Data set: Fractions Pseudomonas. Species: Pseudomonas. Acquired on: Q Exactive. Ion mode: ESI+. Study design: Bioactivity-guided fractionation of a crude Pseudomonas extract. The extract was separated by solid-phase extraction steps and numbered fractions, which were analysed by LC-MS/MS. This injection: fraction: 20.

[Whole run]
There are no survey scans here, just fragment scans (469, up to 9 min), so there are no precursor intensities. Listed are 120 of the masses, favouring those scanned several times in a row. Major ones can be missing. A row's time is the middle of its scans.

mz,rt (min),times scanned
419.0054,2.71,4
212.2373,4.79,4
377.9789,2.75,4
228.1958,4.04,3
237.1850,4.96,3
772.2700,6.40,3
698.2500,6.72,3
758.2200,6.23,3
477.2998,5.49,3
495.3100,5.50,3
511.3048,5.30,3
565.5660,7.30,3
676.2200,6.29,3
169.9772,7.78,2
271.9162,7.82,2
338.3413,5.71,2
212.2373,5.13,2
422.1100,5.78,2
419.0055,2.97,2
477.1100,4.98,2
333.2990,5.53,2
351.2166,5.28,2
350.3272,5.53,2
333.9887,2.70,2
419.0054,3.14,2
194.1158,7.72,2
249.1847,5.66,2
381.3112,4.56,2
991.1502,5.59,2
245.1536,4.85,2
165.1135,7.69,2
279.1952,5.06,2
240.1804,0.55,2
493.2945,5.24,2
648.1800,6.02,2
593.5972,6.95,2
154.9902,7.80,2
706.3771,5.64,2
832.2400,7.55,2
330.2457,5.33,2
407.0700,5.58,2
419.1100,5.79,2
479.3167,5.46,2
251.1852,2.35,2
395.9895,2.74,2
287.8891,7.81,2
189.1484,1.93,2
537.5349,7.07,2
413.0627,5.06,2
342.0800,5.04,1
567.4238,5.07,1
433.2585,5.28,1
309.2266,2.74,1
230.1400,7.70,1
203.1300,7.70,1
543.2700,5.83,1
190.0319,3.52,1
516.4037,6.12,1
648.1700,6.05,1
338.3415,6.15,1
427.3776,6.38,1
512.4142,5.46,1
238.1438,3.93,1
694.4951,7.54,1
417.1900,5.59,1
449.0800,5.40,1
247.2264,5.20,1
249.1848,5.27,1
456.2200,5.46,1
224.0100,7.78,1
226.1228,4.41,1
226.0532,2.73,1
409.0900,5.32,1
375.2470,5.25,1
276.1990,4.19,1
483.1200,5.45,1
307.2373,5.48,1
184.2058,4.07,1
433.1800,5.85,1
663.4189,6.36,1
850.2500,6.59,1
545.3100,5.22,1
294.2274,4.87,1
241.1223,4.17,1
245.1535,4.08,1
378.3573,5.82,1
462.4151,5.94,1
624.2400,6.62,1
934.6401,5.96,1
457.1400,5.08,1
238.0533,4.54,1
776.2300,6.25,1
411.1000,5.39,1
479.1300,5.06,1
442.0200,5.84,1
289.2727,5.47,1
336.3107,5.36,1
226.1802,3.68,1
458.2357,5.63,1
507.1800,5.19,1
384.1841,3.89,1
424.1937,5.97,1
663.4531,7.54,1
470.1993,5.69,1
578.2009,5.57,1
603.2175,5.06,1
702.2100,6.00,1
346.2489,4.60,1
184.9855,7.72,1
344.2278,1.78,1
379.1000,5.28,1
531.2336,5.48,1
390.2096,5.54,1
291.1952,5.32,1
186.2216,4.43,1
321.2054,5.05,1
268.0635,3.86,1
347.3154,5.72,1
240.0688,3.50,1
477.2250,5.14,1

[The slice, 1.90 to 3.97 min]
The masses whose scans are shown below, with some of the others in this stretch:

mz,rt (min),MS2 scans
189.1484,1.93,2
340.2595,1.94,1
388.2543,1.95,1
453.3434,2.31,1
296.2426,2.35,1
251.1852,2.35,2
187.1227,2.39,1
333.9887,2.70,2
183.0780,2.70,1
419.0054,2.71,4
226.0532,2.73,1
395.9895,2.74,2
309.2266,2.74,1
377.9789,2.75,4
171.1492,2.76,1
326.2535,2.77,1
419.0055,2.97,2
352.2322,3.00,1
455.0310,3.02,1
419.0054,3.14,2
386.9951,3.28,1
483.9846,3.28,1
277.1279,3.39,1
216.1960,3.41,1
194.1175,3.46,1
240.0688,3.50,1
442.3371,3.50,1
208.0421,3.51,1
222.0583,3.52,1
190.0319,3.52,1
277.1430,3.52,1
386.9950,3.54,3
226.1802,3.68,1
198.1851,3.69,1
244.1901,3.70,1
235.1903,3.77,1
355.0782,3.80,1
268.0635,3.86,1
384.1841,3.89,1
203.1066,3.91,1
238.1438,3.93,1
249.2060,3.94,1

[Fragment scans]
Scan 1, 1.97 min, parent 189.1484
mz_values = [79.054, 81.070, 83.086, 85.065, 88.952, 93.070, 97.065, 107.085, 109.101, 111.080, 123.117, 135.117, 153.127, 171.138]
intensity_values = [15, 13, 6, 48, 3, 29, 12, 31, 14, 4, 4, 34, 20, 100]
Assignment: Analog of gamma-Decalactone (CCCCCCC1CCC(=O)O1); mass difference +18.0106, +H2O. That gives C10H21O3+. Treat the relationship as a lead only.
Fragment ions:
  m/z 79.054 C6H7+
  m/z 81.070 C6H9+
  m/z 83.086 C6H11+
  m/z 85.065 C5H9O+
  m/z 93.070 C7H9+
  m/z 97.065 C6H9O+
  m/z 107.085 C8H11+
  m/z 109.101 C8H13+
  m/z 111.080 C7H11O+
  m/z 135.117 C10H15+ (3 H2O lost)
  m/z 153.127 C10H17O+ (2 H2O lost)
  m/z 171.138 C10H19O2+ (H2O lost)

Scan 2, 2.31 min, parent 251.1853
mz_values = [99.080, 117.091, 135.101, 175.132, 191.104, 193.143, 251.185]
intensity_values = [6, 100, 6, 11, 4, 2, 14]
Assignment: Composition C12H27O5+; not identified further. Class: Organooxygen compounds.
Fragment ions:
  m/z 99.080 C6H11O+
  m/z 117.091 C6H13O2+
  m/z 135.101 C6H15O3+
  m/z 175.132 C9H19O3+ (C3H8O2 lost)
  m/z 251.185 C12H27O5+ precursor

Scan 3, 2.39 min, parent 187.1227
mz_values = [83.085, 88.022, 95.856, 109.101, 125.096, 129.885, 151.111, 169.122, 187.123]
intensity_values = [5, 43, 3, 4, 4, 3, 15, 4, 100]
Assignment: By mass alone: 109.101 C8H13+. No confident formula. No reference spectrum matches.

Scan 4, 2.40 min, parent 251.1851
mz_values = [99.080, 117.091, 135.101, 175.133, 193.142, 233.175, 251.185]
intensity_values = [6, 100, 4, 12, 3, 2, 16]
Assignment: Composition C12H27O5+; not identified further. Class: Organooxygen compounds.
Fragment ions:
  m/z 99.080 C6H11O+
  m/z 117.091 C6H13O2+
  m/z 175.133 C9H19O3+ (C3H8O2 lost)
  m/z 251.185 C12H27O5+ precursor

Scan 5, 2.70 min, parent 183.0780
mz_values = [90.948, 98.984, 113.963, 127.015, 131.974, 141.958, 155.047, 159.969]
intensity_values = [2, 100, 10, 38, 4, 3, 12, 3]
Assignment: C6H15O4P, seen as [M+H]+; assigned to Triethyl phosphate, CCOP(=O)(OCC)OCC. Class: Organic phosphoric acids and derivatives.
Possible structures for C6H15O4P [M+H]+ (probability):
  Triethyl phosphate, CCOP(=O)(OCC)OCC: 97%
  none of these: 3%
Fragment ions:
  m/z 98.984 H4O4P+ (C6H12 lost)
  m/z 127.015 C2H8O4P+ (C4H8 lost)
  m/z 155.047 C4H12O4P+ (C2H4 lost)

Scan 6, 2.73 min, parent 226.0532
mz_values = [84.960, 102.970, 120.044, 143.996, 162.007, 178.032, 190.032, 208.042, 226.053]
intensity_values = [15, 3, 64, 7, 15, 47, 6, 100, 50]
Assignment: C10H12NO3S+; most likely C10H11NO3S as [M+H]+. No structure assigned.
Possible structures for C10H11NO3S [M+H]+ (probability):
  OCC1N=C(c2ccccc2O)SC1O (in silico): 5%
  Oc1ccccc1C1=NC(C(O)O)CS1 (in silico): 4%
  OCC1(O)CSC(c2ccccc2O)=N1 (in silico): 3%
  none of these: 88%
Fragment ions:
  m/z 120.044 C7H6NO+
  m/z 178.032 C9H8NOS+ (CH4O2 lost)
  m/z 190.032 C10H8NOS+ (2 H2O lost)
  m/z 208.042 C10H10NO2S+ (H2O lost)
  m/z 226.053 C10H12NO3S+ precursor

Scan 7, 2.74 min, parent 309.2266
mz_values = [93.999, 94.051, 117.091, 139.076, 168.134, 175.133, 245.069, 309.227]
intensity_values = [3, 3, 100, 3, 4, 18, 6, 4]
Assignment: C15H33O6+; most likely C15H32O6 as [M+H]+. No structure assigned. Class: Organooxygen compounds.
Possible structures for C15H32O6 [M+H]+ (probability):
  PPG (5), CC(O)COC(C)COC(C)COC(C)COC(C)CO: 20%
  OCCCOCCCOCCCOCCCOCCCO: 10%
  CC(O)COCC(C)OC(C)COCC(C)OC(C)CO: 8%
  CC(O)COC(C)COCC(C)OCC(C)OCC(C)O: 5%
  CC(O)COCC(C)OCC(C)OCC(C)OCC(C)O (in silico): 3%
  none of these: 54%
Fragment ions:
  m/z 117.091 C6H13O2+
  m/z 175.133 C9H19O3+
  m/z 309.227 C15H33O6+ precursor

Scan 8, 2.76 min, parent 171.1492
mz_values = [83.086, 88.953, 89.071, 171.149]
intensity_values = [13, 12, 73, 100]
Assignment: C9H19N2O+; most likely C9H18N2O as [M+H]+. No structure assigned.
Possible structures for C9H18N2O [M+H]+ (probability):
  2-amino-N-cyclohexylpropanamide, CC(N)C(=O)NC1CCCCC1: 8%
  2-(methylamino)-N-(1-methylcyclopentyl)acetamide, CNCC(=O)NC1(C)CCCC1: 4%
  1-Cyclohexyl-3-ethylurea, CCNC(=O)NC1CCCCC1: 4%
  none of these: 84%
Fragment ions:
  m/z 83.086 C6H11+ (C3H8N2O lost)
  m/z 89.071 C3H9N2O+ (C6H10 lost)
  m/z 171.149 C9H19N2O+ precursor

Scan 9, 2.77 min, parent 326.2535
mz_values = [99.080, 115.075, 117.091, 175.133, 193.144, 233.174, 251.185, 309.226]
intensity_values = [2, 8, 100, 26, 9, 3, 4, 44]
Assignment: Appears at about the same time as scan 7, and together they fit one molecule, C15H32O6, as [M+H]+ there and [M+NH4]+ here. [M+NH4]+ of C15H32O6; a weak lead is PPG (5), CC(O)COC(C)COC(C)COC(C)COC(C)CO or something close to it. Class: Organooxygen compounds.
Possible structures for C15H32O6 [M+NH4]+ (probability):
  PPG (5), CC(O)COC(C)COC(C)COC(C)COC(C)CO: 33%
  OCCCOCCCOCCCOCCCOCCCO: 22%
  CC(O)COCC(C)OCC(C)OCC(C)OCC(C)O (in silico): 6%
  CC(O)COC(C)COCC(C)OCC(C)OCC(C)O: 4%
  CC(O)COCC(C)OC(C)COCC(C)OC(C)CO: 3%
  none of these: 32%
Fragment ions:
  m/z 115.075 C6H11O2+
  m/z 117.091 C6H13O2+
  m/z 175.133 C9H19O3+
  m/z 193.144 C9H21O4+
  m/z 309.226 C15H33O6+ (NH3 lost)

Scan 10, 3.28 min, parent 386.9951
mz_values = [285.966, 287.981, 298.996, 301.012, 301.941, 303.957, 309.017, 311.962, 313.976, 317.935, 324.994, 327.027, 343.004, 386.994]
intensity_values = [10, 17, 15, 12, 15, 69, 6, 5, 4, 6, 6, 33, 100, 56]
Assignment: Losses from the precursor: CO2 to 343.004. Candidate ion formulas, none certain: C13H11N2O8S2+, score 0.82. The first would be C13H10N2O8S2 as [M+H]+. If C13H11N2O8S2+: assigned product ions: 343.004 C12H11N2O6S2+, 327.027 C12H11N2O7S+, 324.994 C12H9N2O5S2+, 311.962 C11H6NO6S2+, 309.017 C12H9N2O6S+, 303.957 C9H6NO7S2+, 301.012 C10H9N2O7S+, 298.996 C10H7N2O7S+, 287.981 C9H6NO8S+. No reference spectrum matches.

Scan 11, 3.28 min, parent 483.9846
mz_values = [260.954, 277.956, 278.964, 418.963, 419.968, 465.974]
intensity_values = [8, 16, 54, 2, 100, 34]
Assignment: Reads as inorganic or metal-containing ion.

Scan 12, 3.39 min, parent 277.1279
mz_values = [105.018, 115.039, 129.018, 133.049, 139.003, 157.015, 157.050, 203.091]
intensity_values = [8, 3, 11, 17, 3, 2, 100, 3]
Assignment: Triethyl citrate, C12H20O7, [M+H]+, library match (level 2). SMILES CCOC(=O)CC(O)(CC(=O)OCC)C(=O)OCC. (Carboxylic acids and derivatives).
Fragment ions:
  m/z 105.018 C3H5O4+
  m/z 115.039 C5H7O3+
  m/z 129.018 C5H5O4+
  m/z 133.049 C5H9O4+
  m/z 157.050 C7H9O4+
  m/z 203.091 C9H15O5+ (C3H6O2 lost)

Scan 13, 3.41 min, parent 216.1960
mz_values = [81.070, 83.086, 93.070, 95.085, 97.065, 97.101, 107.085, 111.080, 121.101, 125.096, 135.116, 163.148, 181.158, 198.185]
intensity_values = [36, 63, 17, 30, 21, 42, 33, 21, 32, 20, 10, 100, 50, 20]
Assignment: Composition C12H26NO2+; not identified further.
Fragment ions:
  m/z 81.070 C6H9+
  m/z 83.086 C6H11+
  m/z 93.070 C7H9+
  m/z 95.085 C7H11+
  m/z 97.065 C6H9O+
  m/z 97.101 C7H13+
  m/z 107.085 C8H11+
  m/z 111.080 C7H11O+
  m/z 121.101 C9H13+
  m/z 135.116 C10H15+
  m/z 163.148 C12H19+ (2 H2O + NH3 lost)
  m/z 181.158 C12H21O+ (H2O + NH3 lost)
  m/z 198.185 C12H24NO+ (H2O lost)

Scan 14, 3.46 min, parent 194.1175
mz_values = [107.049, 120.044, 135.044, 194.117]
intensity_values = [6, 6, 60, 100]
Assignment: Composition C11H16NO2+; not identified further.
Fragment ions:
  m/z 107.049 C7H7O+ (C4H9NO lost)
  m/z 120.044 C7H6NO+ (C4H10O lost)
  m/z 135.044 C8H7O2+ (C3H9N lost)
  m/z 194.117 C11H16NO2+ precursor

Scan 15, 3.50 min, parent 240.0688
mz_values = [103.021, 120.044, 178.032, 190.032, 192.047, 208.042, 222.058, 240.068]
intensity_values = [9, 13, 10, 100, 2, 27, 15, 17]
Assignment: C11H14NO3S+; most likely C11H13NO3S as [M+H]+. No structure assigned.
Possible structures for C11H13NO3S [M+H]+ (probability):
  COC(O)C1CSC(c2ccccc2O)=N1 (in silico): 9%
  COCC1(O)CSC(c2ccccc2O)=N1 (in silico): 4%
  COC1(CO)CSC(c2ccccc2O)=N1 (in silico): 3%
  COC1SC(c2ccccc2O)=NC1CO (in silico): 3%
  none of these: 81%
Fragment ions:
  m/z 103.021 C4H7OS+
  m/z 120.044 C7H6NO+
  m/z 178.032 C9H8NOS+ (C2H6O2 lost)
  m/z 190.032 C10H8NOS+
  m/z 208.042 C10H10NO2S+ (CH4O lost)
  m/z 222.058 C11H12NO2S+ (H2O lost)
  m/z 240.068 C11H14NO3S+ precursor

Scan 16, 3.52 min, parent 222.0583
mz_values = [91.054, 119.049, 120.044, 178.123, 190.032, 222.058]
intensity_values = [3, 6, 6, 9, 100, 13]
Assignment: Appears at about the same time as scan 15, and together they fit one molecule, C11H13NO3S, as [M+H]+ there and [M+H-H2O]+ here. That would make the ion C11H12NO2S+.
Possible structures for C11H11NO2S [M+H]+ (probability):
  2-[4-(methoxymethyl)-1,3-thiazol-2-yl]phenol, COCc1csc(-c2ccccc2O)n1: 7%
  4-[4-(methoxymethyl)-1,3-thiazol-2-yl]phenol, COCc1csc(-c2ccc(O)cc2)n1: 6%
  none of these: 87%
Fragment ions:
  m/z 119.049 C8H7O+
  m/z 120.044 C7H6NO+
  m/z 190.032 C10H8NOS+ (CH4O lost)
  m/z 222.058 C11H12NO2S+ precursor

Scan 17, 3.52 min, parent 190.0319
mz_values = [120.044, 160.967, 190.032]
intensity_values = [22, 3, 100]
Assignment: Composition C10H8NOS+; not identified further. May be an in-source fragment.
Fragment ions:
  m/z 120.044 C7H6NO+ (C3H2S lost)
  m/z 190.032 C10H8NOS+ precursor

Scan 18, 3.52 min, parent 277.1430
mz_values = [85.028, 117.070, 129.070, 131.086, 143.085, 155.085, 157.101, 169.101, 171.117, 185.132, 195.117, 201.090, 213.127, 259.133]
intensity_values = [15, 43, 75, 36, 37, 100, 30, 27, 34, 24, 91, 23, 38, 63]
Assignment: Composition C16H21O4+; not identified further.
Fragment ions:
  m/z 85.028 C4H5O2+
  m/z 117.070 C9H9+
  m/z 129.070 C10H9+
  m/z 131.086 C10H11+
  m/z 143.085 C11H11+
  m/z 155.085 C12H11+
  m/z 157.101 C12H13+
  m/z 169.101 C13H13+
  m/z 171.117 C13H15+
  m/z 185.132 C14H17+ (C2H4O4 lost)
  m/z 195.117 C15H15+
  m/z 201.090 C13H13O2+ (C3H8O2 lost)
  m/z 213.127 C15H17O+ (CH2O2 + H2O lost)
  m/z 259.133 C16H19O3+ (H2O lost)

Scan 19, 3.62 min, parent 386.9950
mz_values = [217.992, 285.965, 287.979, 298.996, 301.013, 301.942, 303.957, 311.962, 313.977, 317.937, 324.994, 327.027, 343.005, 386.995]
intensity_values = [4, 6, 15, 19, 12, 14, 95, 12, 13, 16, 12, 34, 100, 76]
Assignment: Best formula C13H10N2O8S2 as [M+H]+; not identified further.
Fragment ions:
  m/z 287.979 C9H6NO8S+ (C4H5NS lost)
  m/z 298.996 C10H7N2O7S+ (C3H4OS lost)
  m/z 301.013 C10H9N2O7S+ (C3H2OS lost)
  m/z 303.957 C9H6NO7S2+ (C4H5NO lost)
  m/z 311.962 C11H6NO6S2+ (C2H5NO2 lost)
  m/z 313.977 C11H8NO6S2+ (C2H3NO2 lost)
  m/z 324.994 C12H9N2O5S2+ (CH2O3 lost)
  m/z 327.027 C12H11N2O7S+ (COS lost)
  m/z 343.005 C12H11N2O6S2+ (CO2 lost)
  m/z 386.995 C13H11N2O8S2+ precursor

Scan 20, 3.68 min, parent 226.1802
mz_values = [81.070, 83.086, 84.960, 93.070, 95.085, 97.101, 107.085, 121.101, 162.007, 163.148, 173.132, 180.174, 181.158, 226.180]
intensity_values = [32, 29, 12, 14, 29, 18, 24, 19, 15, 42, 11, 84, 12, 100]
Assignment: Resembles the [M+H-H2O]+ spectrum of Brassylic acid (O=C(O)CCCCCCCCCCCC(=O)O, m/z 227.1642); the precursor differs by +HN -O. That gives C13H24NO2+. The formula is firmer than the structure.
Fragment ions:
  m/z 81.070 C6H9+
  m/z 83.086 C6H11+
  m/z 93.070 C7H9+
  m/z 95.085 C7H11+
  m/z 97.101 C7H13+
  m/z 107.085 C8H11+
  m/z 121.101 C9H13+
  m/z 163.148 C12H19+ (CH5NO2 lost)
  m/z 173.132 C13H17+ (2 H2O + NH3 lost)
  m/z 180.174 C12H22N+ (CH2O2 lost)
  m/z 181.158 C12H21O+ (CH3NO lost)
  m/z 226.180 C13H24NO2+ precursor

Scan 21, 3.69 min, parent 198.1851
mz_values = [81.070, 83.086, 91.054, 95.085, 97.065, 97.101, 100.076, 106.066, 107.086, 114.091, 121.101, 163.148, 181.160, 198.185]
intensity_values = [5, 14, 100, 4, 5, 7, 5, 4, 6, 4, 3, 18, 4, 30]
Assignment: Composition C12H24NO+; not identified further.
Fragment ions:
  m/z 81.070 C6H9+
  m/z 83.086 C6H11+
  m/z 91.054 C7H7+
  m/z 95.085 C7H11+
  m/z 97.065 C6H9O+
  m/z 97.101 C7H13+
  m/z 100.076 C5H10NO+ (C7H14 lost)
  m/z 107.086 C8H11+
  m/z 114.091 C6H12NO+ (C6H12 lost)
  m/z 163.148 C12H19+ (H2O + NH3 lost)
  m/z 198.185 C12H24NO+ precursor

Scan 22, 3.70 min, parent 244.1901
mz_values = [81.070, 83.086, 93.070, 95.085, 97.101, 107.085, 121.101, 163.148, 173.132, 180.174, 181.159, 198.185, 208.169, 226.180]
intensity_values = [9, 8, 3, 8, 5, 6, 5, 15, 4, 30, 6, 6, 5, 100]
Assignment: C13H26NO3+; most likely C13H25NO3 as [M+H]+. No structure assigned. Class: Fatty Acyls.
Possible structures for C13H25NO3 [M+H]+ (probability):
  13-amino-13-oxotridecanoic acid, NC(=O)CCCCCCCCCCCC(=O)O (in silico): 21%
  none of these: 79%
Fragment ions:
  m/z 81.070 C6H9+
  m/z 83.086 C6H11+
  m/z 95.085 C7H11+
  m/z 97.101 C7H13+
  m/z 107.085 C8H11+
  m/z 121.101 C9H13+
  m/z 163.148 C12H19+
  m/z 173.132 C13H17+
  m/z 180.174 C12H22N+ (CH2O2 + H2O lost)
  m/z 181.159 C12H21O+ (CH5NO2 lost)
  m/z 198.185 C12H24NO+ (CH2O2 lost)
  m/z 208.169 C13H22NO+ (2 H2O lost)
  m/z 226.180 C13H24NO2+ (H2O lost)

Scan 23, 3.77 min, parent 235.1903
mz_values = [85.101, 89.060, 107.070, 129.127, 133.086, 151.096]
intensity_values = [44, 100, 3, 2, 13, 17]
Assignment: C12H27O4+; most likely C12H26O4 as [M+H]+. No structure assigned. Class: Organooxygen compounds.
Possible structures for C12H26O4 [M+H]+ (probability):
  2-[2-(2-hexoxyethoxy)ethoxy]ethanol, CCCCCCOCCOCCOCCO: 55%
  2-[2-[2-(4-methylpentoxy)ethoxy]ethoxy]ethanol, CC(C)CCCOCCOCCOCCO: 11%
  CCC(C)CCOCCOCCOCCO (in silico): 3%
  none of these: 31%
Fragment ions:
  m/z 85.101 C6H13+
  m/z 89.060 C4H9O2+
  m/z 133.086 C6H13O3+
  m/z 151.096 C6H15O4+ (C6H12 lost)

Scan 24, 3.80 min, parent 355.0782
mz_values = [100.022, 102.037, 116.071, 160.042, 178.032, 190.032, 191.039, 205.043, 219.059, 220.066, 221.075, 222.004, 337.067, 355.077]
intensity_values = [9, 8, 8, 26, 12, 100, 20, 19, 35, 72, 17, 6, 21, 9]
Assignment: C15H19N2O4S2+; most likely C15H18N2O4S2 as [M+H]+. No structure assigned. Class: Carboxylic acids and derivatives.
Fragment ions:
  m/z 100.022 C4H6NS+
  m/z 102.037 C4H8NS+
  m/z 116.071 C5H10NO2+
  m/z 160.042 C6H10NO2S+
  m/z 178.032 C9H8NOS+
  m/z 190.032 C10H8NOS+
  m/z 191.039 C10H9NOS+•
  m/z 205.043 C10H9N2OS+
  m/z 219.059 C11H11N2OS+
  m/z 220.066 C11H12N2OS+•
  m/z 221.075 C11H13N2OS+
  m/z 222.004 C10H8NOS2+
  m/z 337.067 C15H17N2O3S2+ (H2O lost)
  m/z 355.077 C15H19N2O4S2+ precursor

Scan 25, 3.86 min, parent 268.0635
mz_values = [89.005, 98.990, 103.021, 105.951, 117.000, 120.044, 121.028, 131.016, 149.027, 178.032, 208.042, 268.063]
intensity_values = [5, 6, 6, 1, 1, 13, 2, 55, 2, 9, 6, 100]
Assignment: C12H14NO4S+; most likely C12H13NO4S as [M+H]+. No structure assigned.
Possible structures for C12H13NO4S [M+H]+ (probability):
  COC(=O)C(O)C1CSC(c2ccccc2O)=N1 (in silico): 19%
  none of these: 81%
Fragment ions:
  m/z 89.005 C3H5OS+
  m/z 98.990 C4H3OS+
  m/z 103.021 C4H7OS+
  m/z 120.044 C7H6NO+
  m/z 131.016 C5H7O2S+
  m/z 178.032 C9H8NOS+ (C3H6O3 lost)
  m/z 208.042 C10H10NO2S+ (C2H4O2 lost)
  m/z 268.063 C12H14NO4S+ precursor

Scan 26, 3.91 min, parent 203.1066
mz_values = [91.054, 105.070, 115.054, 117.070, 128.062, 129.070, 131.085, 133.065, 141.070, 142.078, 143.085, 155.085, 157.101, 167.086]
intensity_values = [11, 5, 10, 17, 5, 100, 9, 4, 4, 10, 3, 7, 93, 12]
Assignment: Composition C13H15O2+; not identified further.
Fragment ions:
  m/z 91.054 C7H7+
  m/z 105.070 C8H9+ (C5H6O2 lost)
  m/z 115.054 C9H7+ (C4H8O2 lost)
  m/z 117.070 C9H9+ (C4H6O2 lost)
  m/z 129.070 C10H9+ (C3H6O2 lost)
  m/z 131.085 C10H11+ (C3H4O2 lost)
  m/z 133.065 C9H9O+ (C4H6O lost)
  m/z 155.085 C12H11+ (CH4O2 lost)
  m/z 157.101 C12H13+ (CH2O2 lost)
  m/z 167.086 C13H11+ (2 H2O lost)

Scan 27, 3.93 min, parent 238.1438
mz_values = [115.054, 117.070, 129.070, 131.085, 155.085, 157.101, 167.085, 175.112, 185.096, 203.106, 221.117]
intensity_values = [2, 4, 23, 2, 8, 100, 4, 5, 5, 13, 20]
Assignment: Composition C13H20NO3+; not identified further.
Fragment ions:
  m/z 117.070 C9H9+
  m/z 129.070 C10H9+
  m/z 155.085 C12H11+
  m/z 157.101 C12H13+
  m/z 175.112 C12H15O+ (CH5NO2 lost)
  m/z 185.096 C13H13O+ (2 H2O + NH3 lost)
  m/z 203.106 C13H15O2+ (H2O + NH3 lost)
  m/z 221.117 C13H17O3+ (NH3 lost)

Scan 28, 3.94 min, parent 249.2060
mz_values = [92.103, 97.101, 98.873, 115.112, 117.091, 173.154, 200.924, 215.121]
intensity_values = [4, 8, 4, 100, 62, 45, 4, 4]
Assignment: C13H29O4+; most likely C13H28O4 as [M+H]+. No structure assigned. Class: Organooxygen compounds.
Fragment ions:
  m/z 97.101 C7H13+
  m/z 115.112 C7H15O+
  m/z 117.091 C6H13O2+
  m/z 173.154 C10H21O2+ (C3H8O2 lost)

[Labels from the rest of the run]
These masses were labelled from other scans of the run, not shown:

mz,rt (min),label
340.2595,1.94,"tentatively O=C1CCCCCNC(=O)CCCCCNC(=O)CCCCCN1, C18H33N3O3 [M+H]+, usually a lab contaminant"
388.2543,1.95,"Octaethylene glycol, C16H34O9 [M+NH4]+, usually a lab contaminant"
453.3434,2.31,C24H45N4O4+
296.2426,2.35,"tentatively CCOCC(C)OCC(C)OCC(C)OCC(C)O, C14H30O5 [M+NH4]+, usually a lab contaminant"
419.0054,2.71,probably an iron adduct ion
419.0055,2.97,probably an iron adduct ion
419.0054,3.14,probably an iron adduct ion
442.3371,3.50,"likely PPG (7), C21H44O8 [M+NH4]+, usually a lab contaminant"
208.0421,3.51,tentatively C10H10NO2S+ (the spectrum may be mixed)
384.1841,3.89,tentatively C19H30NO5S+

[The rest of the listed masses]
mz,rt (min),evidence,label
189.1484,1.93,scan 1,C10H21O3+
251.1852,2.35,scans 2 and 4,C12H27O5+
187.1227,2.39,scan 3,unknown
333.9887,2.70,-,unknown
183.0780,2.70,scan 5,"Triethyl phosphate, C6H15O4P [M+H]+, usually a lab contaminant"
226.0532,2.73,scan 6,probably C10H11NO3S [M+H]+
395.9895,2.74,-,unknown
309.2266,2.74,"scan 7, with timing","probably [M+H]+ of the molecule that gives 326.2535 (tentatively PPG (5) or an isomer), usually a lab contaminant"
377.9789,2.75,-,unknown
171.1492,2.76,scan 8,probably C9H18N2O [M+H]+
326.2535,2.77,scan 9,"tentatively PPG (5) or an isomer, C15H32O6 [M+NH4]+, usually a lab contaminant"
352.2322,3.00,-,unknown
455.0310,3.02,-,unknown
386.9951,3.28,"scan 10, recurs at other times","unknown (perhaps background, or a peak's tail)"
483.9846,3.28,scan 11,probably an inorganic or metal-containing ion
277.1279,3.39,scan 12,"putatively Triethyl citrate, C12H20O7 [M+H]+, usually a lab contaminant"
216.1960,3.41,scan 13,C12H26NO2+
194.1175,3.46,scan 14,C11H16NO2+
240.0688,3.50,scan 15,probably C11H13NO3S [M+H]+
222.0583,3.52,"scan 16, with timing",probably [M+H-H2O]+ of the molecule that gives 240.0688 (C11H13NO3S)
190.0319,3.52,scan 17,probably C10H8NOS+
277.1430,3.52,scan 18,C16H21O4+
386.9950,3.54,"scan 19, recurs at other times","probably C13H10N2O8S2 [M+H]+ (perhaps background, or a peak's tail)"
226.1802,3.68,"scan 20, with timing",probably [M+H-H2O]+ of the molecule that gives 244.1901 (C13H25NO3)
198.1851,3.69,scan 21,C12H24NO+
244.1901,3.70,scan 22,probably C13H25NO3 [M+H]+
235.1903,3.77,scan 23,probably C12H26O4 [M+H]+
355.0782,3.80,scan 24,probably C15H18N2O4S2 [M+H]+
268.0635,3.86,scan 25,probably C12H13NO4S [M+H]+
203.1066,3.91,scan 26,C13H15O2+
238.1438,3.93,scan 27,C13H20NO3+
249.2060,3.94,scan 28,probably C13H28O4 [M+H]+

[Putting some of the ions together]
- At 2.77 min, 2 masses probably come from one molecule, tentatively PPG (5) or an isomer (C15H32O6), usually a lab contaminant: 326.2535 [M+NH4]+ and 309.2266 [M+H]+.
- At 3.50 min, 2 masses probably come from one molecule, C11H13NO3S: 240.0688 [M+H]+ and 222.0583 [M+H-H2O]+.
- At 3.70 min, 2 masses probably come from one molecule, C13H25NO3: 244.1901 [M+H]+ and 226.1802 [M+H-H2O]+.